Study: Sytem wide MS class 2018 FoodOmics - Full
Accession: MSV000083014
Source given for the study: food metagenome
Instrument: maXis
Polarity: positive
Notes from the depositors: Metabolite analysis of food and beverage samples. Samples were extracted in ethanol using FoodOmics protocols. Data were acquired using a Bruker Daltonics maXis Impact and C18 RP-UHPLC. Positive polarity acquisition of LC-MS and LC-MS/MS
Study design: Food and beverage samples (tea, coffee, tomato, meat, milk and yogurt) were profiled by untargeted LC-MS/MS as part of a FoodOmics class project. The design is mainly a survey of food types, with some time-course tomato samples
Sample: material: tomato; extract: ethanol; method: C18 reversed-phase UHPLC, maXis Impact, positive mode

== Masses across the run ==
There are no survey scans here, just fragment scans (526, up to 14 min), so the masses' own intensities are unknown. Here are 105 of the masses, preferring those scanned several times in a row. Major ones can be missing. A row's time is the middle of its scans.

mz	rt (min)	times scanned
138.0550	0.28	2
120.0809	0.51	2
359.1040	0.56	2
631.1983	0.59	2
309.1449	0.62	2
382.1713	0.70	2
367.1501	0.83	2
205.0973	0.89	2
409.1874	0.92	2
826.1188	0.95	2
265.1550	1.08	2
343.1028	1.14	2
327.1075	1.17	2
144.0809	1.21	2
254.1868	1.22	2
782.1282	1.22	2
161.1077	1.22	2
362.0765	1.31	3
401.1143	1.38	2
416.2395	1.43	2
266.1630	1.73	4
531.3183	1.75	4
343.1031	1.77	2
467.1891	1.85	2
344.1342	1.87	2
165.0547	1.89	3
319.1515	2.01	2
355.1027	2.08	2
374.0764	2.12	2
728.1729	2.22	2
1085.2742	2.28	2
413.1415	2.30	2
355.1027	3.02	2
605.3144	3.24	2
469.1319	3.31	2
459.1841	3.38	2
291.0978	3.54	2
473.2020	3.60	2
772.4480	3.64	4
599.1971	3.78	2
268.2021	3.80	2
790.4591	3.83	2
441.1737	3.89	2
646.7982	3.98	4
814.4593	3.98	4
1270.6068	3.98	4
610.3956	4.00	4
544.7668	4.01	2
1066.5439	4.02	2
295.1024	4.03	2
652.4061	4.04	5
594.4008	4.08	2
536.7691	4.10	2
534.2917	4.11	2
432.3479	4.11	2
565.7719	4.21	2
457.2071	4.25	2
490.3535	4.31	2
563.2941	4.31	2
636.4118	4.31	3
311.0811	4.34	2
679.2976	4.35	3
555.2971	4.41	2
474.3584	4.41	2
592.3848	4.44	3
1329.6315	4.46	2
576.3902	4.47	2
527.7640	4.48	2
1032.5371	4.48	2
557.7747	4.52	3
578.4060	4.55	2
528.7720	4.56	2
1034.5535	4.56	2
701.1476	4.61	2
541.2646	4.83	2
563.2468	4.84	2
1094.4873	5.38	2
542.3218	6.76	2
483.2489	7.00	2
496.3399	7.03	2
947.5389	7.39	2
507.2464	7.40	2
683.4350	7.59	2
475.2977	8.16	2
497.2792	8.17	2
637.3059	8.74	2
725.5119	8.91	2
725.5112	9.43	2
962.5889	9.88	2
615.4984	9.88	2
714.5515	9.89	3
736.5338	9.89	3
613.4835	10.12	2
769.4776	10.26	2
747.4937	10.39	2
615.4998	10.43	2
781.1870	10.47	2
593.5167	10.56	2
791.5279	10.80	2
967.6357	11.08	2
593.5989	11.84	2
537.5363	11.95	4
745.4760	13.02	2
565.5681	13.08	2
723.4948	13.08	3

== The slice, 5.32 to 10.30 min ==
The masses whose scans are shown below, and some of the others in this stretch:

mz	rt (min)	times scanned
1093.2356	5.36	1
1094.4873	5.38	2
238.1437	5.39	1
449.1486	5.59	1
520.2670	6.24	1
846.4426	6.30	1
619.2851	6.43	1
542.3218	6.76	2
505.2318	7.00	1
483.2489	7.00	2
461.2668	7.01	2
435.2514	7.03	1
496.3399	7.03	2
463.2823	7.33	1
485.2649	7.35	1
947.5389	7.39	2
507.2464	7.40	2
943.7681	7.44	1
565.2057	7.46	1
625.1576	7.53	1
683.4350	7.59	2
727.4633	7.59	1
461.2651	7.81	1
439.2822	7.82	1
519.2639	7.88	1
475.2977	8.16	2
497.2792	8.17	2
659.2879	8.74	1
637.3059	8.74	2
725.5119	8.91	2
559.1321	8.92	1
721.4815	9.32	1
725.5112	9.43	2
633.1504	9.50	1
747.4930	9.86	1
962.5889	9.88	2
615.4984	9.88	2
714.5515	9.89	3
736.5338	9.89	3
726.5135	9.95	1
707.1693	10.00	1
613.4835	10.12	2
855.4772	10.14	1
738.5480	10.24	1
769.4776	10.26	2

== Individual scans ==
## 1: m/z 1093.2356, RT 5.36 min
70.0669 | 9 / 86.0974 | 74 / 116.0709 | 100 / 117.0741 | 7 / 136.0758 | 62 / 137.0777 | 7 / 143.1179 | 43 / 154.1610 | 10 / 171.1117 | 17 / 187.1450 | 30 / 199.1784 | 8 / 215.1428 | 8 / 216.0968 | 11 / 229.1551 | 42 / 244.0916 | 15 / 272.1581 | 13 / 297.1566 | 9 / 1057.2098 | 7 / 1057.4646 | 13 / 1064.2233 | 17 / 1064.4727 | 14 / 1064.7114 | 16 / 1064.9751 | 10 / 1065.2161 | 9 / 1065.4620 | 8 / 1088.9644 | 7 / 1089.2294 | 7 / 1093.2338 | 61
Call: Fragments with one fitting formula: 143.1179 C7H15N2O+, 136.0758 C8H10NO+, 116.0709 C5H10NO2+. Possible markers: 136.0758 (tyrosine immonium). No formula scored well. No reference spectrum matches.

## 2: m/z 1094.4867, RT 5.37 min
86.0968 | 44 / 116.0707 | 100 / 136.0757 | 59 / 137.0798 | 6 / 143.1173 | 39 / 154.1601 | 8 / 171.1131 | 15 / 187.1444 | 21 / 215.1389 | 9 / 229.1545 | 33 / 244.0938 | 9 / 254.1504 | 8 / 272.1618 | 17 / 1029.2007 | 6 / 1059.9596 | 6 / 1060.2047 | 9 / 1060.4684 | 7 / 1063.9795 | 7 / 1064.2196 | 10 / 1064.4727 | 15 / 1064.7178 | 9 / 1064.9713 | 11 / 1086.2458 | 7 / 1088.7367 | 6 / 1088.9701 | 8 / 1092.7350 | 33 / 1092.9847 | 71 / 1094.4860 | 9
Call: Fragments with one fitting formula: 171.1131 C8H15N2O2+, 136.0757 C8H10NO+, 116.0707 C5H10NO2+, 86.0968 C5H12N+. Possible markers: 136.0757 (tyrosine immonium), 86.0968 (leucine or isoleucine immonium). No formula scored well. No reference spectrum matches.

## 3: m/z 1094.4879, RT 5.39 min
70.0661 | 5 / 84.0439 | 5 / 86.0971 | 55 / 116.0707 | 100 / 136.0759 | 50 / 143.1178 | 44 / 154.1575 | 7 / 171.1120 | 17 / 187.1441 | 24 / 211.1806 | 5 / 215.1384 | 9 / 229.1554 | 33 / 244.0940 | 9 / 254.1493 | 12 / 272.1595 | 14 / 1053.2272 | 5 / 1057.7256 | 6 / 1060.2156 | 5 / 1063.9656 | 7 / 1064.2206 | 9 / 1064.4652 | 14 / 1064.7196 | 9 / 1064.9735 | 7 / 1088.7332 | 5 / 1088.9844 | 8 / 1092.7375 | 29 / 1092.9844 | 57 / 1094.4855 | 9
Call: Fragments with one fitting formula: 143.1178 C7H15N2O+, 136.0759 C8H10NO+, 116.0707 C5H10NO2+. Possible markers: 136.0759 (tyrosine immonium). No formula scored well. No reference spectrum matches.

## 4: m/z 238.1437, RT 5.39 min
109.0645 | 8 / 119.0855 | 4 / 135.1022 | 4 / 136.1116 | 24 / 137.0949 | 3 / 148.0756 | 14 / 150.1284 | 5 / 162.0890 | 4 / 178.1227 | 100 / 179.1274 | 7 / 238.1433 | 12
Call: Ion C13H20NO3+, likely [M+H]+ of C13H19NO3; structure open. Confidence 0.86.
Peak assignments:
- 238.1433 precursor
- 178.1227 C11H16NO+ loss of C2H4O2
- 150.1284 C10H16N+ loss of C3H4O3
- 148.0756 C9H10NO+ loss of C4H10O2
- 136.1116 C9H14N+ loss of C4H6O3
- 119.0855 C9H11+ loss of C4H9NO3
- 109.0645 C7H9O+ loss of C6H11NO2

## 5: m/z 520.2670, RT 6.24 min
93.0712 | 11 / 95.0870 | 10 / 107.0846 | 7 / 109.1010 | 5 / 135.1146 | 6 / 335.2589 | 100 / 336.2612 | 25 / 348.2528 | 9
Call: A weak lead: LPS 18:3, C24H42NO9P, [M+H]+. A better scan would help confirm this. Confidence 0.64.
Peak assignments:
- 348.2528 C21H34NO3+ loss of C3H9O6P
- 335.2589 C21H35O3+ loss of C3H8NO6P
- 109.1010 C8H13+
- 107.0846 C8H11+

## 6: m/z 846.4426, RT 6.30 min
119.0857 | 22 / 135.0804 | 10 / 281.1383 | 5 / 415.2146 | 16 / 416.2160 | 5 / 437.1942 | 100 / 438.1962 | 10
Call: Fragments with one fitting formula: 135.0804 C9H11O+, 119.0857 C9H11+. No formula scored well. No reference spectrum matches.

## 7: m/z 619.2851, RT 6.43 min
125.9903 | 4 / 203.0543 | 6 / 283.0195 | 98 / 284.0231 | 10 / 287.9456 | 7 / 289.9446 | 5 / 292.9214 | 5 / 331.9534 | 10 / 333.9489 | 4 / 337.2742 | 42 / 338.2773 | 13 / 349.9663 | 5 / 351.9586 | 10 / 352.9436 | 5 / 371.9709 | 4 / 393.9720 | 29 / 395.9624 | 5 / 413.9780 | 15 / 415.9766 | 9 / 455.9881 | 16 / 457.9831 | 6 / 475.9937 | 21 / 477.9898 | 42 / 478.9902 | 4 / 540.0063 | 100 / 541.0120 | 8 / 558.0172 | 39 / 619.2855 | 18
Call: Ion formula probably C27H49NaO12P+. Much of the strong signal is not assigned to this ion.

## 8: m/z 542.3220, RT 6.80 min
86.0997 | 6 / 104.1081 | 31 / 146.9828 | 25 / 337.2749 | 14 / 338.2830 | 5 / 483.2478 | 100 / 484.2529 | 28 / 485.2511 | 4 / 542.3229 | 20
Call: Likely the lipid LPC 18:2 (C26H50NO7P, [M+Na]+). A better scan would help confirm this. Confidence 0.76.
Peak assignments:
- 542.3229 precursor
- 483.2478 C23H41NaO7P+ loss of C3H9N
- 338.2830 C17H41NO3P+
- 146.9828 C2H5NaO4P+

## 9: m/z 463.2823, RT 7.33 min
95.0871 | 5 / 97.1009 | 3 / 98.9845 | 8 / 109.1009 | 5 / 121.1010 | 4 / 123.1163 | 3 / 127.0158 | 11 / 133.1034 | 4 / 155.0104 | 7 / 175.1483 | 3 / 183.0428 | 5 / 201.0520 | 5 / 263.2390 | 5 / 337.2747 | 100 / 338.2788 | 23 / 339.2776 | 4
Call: Tentatively CCCCCC=CCC=CCCCCCCCC(=O)OCC(O)COP(=O)(O)OCC or a related isomer (C23H43O7P, [M+H]+). Confidence 0.53. Likely class: Glycerophospholipids.
Ranked candidates for C23H43O7P [M+H]+:
- CCCCCC=CCC=CCCCCCCCC(=O)OCC(O)COP(=O)(O)OCC (0.41)
- CCCCCC=CCC=CCCCCCCCC(=O)OC(CO)COP(=O)(O)OCC (in silico) (0.05)
- not listed (0.54)
Peak assignments:
- 337.2747 C21H37O3+ loss of C2H7O4P
- 201.0520 C5H14O6P+
- 155.0104 C3H8O5P+
- 127.0158 C2H8O4P+
- 109.1009 C8H13+
- 98.9845 H4O4P+

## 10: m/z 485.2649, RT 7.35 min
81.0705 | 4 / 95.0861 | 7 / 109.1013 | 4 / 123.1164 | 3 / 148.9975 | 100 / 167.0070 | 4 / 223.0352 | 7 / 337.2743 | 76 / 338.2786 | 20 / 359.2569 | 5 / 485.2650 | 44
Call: Elutes with scan 9, and together they fit one molecule, C23H43O7P, as [M+H]+ there and [M+Na]+ here. Tentatively CCCCCC=CCC=CCCCCCCCC(=O)OCC(O)COP(=O)(O)OCC or a related isomer (C23H43O7P, [M+Na]+). Confidence 0.52.
Ranked candidates for C23H43O7P [M+Na]+:
- CCCCCC=CCC=CCCCCCCCC(=O)OCC(O)COP(=O)(O)OCC (0.35)
- CCCCCC=CCC=CCCCCCCCC(=O)OCC(O)COP(=O)(OC)OC (in silico) (0.07)
- not listed (0.58)
Peak assignments:
- 485.2650 precursor
- 359.2569 C21H36NaO3+ loss of C2H7O4P
- 337.2743 C21H37O3+ loss of C2H6NaO4P
- 223.0352 C5H13NaO6P+
- 148.9975 C2H7NaO4P+
- 109.1013 C8H13+
- 95.0861 C7H11+
- 81.0705 C6H9+

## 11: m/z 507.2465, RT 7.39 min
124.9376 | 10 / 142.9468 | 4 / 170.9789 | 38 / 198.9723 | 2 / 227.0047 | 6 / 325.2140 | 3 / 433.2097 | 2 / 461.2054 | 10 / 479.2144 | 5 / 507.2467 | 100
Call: Elutes with scan 9, and the two masses fit one molecule, C23H43O7P, as [M+H]+ there and [M+2Na-H]+ here. Going by this scan only: Neutral losses: C2H4 to 479.2144, C2H6O to 461.2054. No formula scored well. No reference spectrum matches.

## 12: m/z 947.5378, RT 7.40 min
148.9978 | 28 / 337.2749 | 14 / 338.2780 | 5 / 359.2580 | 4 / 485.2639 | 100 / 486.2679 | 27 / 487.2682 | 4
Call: Appears at about the same time as scan 9, and together they fit one molecule, C23H43O7P, as [M+H]+ there and [2M+Na]+ here. That would make the ion C46H86NaO14P2+.
Peak assignments:
- 485.2639 C23H43NaO7P+
- 148.9978 C2H7NaO4P+

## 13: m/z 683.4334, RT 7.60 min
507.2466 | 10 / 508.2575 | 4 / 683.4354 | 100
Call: Ion formula probably C35H64NaO11+. This ion alone may not settle the call.

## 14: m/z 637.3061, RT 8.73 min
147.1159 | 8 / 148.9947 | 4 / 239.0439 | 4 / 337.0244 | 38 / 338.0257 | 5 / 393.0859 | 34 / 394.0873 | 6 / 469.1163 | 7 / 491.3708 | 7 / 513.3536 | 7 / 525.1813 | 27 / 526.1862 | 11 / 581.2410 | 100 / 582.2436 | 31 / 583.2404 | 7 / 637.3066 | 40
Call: Ion formula probably C33H51O8P2+.

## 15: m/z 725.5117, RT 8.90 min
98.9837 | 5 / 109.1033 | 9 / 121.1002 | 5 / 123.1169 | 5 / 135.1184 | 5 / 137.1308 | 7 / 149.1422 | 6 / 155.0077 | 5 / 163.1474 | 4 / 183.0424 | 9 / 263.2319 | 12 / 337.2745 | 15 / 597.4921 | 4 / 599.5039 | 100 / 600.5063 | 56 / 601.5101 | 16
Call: Ion C41H74O8P+, likely [M+H]+ of C41H73O8P; structure open. A better scan would help confirm this. Confidence 0.80.
Peak assignments:
- 599.5039 C39H67O4+ loss of C2H7O4P
- 337.2745 C21H37O3+
- 183.0424 C5H12O5P+
- 163.1474 C12H19+
- 123.1169 C9H15+
- 98.9837 H4O4P+

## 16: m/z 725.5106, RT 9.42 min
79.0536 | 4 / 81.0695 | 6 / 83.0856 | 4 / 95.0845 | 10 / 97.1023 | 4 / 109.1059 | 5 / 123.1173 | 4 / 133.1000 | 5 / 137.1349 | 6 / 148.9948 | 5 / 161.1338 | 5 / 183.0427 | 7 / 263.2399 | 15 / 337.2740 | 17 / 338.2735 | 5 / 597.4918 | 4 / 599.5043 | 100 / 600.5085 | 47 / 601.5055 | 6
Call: Ion C41H74O8P+, likely [M+H]+ of C41H73O8P; structure open. Confidence 0.97.
Peak assignments:
- 599.5043 C39H67O4+ loss of C2H7O4P
- 337.2740 C21H37O3+
- 183.0427 C5H12O5P+
- 123.1173 C9H15+
- 81.0695 C6H9+

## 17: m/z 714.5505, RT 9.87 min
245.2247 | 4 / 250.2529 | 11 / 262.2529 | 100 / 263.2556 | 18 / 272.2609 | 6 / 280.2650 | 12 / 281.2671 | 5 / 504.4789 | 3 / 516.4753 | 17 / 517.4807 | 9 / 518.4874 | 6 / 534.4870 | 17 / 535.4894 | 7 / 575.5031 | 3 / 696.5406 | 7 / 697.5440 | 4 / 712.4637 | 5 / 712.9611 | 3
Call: A weak lead: HexCer 34:2;O3, C40H75NO9, [M+H]+. Confidence 0.53.
Peak assignments:
- 696.5406 C40H74NO8+ loss of H2O
- 534.4870 C34H64NO3+ loss of C6H12O6
- 262.2529 C18H32N+
- 250.2529 C17H32N+

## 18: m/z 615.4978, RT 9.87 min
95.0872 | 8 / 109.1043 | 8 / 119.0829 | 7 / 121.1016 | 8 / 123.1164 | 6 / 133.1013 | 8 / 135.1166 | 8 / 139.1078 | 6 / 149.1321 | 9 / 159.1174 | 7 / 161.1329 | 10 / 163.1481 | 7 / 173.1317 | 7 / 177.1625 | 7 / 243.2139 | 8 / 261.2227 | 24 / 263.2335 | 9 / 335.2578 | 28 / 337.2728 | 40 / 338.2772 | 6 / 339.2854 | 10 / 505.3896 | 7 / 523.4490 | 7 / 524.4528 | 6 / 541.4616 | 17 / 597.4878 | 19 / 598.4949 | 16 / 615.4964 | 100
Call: Ion formula C39H67O5+; adduct and structure open. Confidence 1.00. Likely class: Glycerolipids.
Peak assignments:
- 615.4964 precursor
- 598.4949 C39H66O4+•
- 597.4878 C39H65O4+ loss of H2O
- 541.4616 C36H61O3+ loss of C3H6O2
- 505.3896 C31H53O5+ loss of C8H14
- 335.2578 C21H35O3+
- 173.1317 C13H17+
- 163.1481 C12H19+
- 161.1329 C12H17+
- 159.1174 C12H15+
- 149.1321 C11H17+
- 135.1166 C10H15+
- 133.1013 C10H13+
- 123.1164 C9H15+
- 121.1016 C9H13+

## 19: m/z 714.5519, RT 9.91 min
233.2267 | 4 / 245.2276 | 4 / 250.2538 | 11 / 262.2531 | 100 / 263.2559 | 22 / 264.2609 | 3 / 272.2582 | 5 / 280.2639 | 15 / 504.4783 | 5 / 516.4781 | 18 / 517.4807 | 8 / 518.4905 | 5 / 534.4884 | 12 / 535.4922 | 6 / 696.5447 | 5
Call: A weak lead: HexCer 34:2;O3, C40H75NO9, [M+H]+. Confidence 0.53.
Peak assignments:
- 534.4884 C34H64NO3+ loss of C6H12O6
- 516.4781 C34H62NO2+ loss of C6H14O7
- 504.4783 C33H62NO2+
- 280.2639 C18H34NO+
- 272.2582 C16H34NO2+
- 262.2531 C18H32N+
- 250.2538 C17H32N+
- 233.2267 C17H29+

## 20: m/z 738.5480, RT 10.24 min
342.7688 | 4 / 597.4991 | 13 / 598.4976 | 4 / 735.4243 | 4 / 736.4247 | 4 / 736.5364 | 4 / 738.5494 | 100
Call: Ion formula probably C40H77NNaO9+. This ion alone may not settle the call.

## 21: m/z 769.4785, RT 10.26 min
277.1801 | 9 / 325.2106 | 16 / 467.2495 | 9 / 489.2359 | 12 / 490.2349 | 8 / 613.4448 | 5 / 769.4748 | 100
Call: Ion formula probably C43H71NaO8P+. This ion alone may not settle the call.

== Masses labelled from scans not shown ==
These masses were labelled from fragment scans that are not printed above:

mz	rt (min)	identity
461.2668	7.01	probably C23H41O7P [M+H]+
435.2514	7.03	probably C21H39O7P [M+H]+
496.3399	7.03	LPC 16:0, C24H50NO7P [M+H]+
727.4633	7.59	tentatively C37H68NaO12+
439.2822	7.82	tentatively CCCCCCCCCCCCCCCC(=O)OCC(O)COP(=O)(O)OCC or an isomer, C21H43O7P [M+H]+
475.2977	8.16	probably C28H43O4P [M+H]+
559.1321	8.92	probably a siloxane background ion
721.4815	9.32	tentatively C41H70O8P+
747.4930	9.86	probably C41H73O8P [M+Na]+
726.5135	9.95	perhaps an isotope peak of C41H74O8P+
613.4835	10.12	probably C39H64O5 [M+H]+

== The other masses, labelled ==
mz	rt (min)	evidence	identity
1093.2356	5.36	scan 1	unassigned
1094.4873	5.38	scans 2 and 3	unassigned
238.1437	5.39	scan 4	probably C13H19NO3 [M+H]+
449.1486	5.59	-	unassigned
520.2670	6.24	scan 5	tentatively LPS 18:3, C24H42NO9P [M+H]+
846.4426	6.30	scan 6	unassigned
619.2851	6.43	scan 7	tentatively C27H49NaO12P+ (the spectrum may be mixed)
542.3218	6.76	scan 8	likely LPC 18:2, C26H50NO7P [M+Na]+
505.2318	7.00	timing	probably [M+2Na-H]+ of the molecule that gives 461.2668 (C23H41O7P)
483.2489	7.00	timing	probably [M+Na]+ of the molecule that gives 461.2668 (C23H41O7P)
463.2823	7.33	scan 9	tentatively CCCCCC=CCC=CCCCCCCCC(=O)OCC(O)COP(=O)(O)OCC or an isomer, C23H43O7P [M+H]+
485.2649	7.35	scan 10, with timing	probably [M+Na]+ of the molecule that gives 463.2823 (tentatively CCCCCC=CCC=CCCCCCCCC(=O)OCC(O)COP(=O)(O)OCC or an isomer)
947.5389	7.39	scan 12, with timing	probably [2M+Na]+ of the molecule that gives 463.2823 (tentatively CCCCCC=CCC=CCCCCCCCC(=O)OCC(O)COP(=O)(O)OCC or an isomer)
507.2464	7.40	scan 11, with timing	probably [M+2Na-H]+ of the molecule that gives 463.2823 (tentatively CCCCCC=CCC=CCCCCCCCC(=O)OCC(O)COP(=O)(O)OCC or an isomer)
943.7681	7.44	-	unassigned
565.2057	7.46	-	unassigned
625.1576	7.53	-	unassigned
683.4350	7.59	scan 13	tentatively C35H64NaO11+
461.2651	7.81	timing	probably [M+Na]+ of the molecule that gives 439.2822 (tentatively CCCCCCCCCCCCCCCC(=O)OCC(O)COP(=O)(O)OCC or an isomer)
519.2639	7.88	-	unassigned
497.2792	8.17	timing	probably [M+Na]+ of the molecule that gives 475.2977 (C28H43O4P)
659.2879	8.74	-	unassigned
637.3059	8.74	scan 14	tentatively C33H51O8P2+
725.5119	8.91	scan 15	probably C41H73O8P [M+H]+
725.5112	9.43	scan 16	probably C41H73O8P [M+H]+
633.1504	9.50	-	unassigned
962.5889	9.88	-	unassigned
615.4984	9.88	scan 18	C39H67O5+
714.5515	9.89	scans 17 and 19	tentatively HexCer 34:2;O3, C40H75NO9 [M+H]+
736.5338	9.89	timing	probably [M+Na]+ of the molecule that gives 714.5515 (tentatively HexCer 34:2;O3)
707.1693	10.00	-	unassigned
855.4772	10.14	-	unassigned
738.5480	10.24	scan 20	tentatively C40H77NNaO9+
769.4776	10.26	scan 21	tentatively C43H71NaO8P+

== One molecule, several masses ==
- At 7.01 min, 3 masses probably come from one molecule, C23H41O7P: 461.2668 [M+H]+, 483.2489 [M+Na]+ and 505.2318 [M+2Na-H]+.
- At 7.33 min, 4 masses probably come from one molecule, tentatively CCCCCC=CCC=CCCCCCCCC(=O)OCC(O)COP(=O)(O)OCC or an isomer (C23H43O7P): 463.2823 [M+H]+, 485.2649 [M+Na]+, 507.2464 [M+2Na-H]+ and 947.5389 [2M+Na]+.
- At 7.82 min, 2 masses probably come from one molecule, tentatively CCCCCCCCCCCCCCCC(=O)OCC(O)COP(=O)(O)OCC or an isomer (C21H43O7P): 439.2822 [M+H]+ and 461.2651 [M+Na]+.
- At 8.16 min, 2 masses probably come from one molecule, C28H43O4P: 475.2977 [M+H]+ and 497.2792 [M+Na]+.
- At 9.89 min, 2 masses probably come from one molecule, tentatively HexCer 34:2;O3 (C40H75NO9): 714.5515 [M+H]+ and 736.5338 [M+Na]+.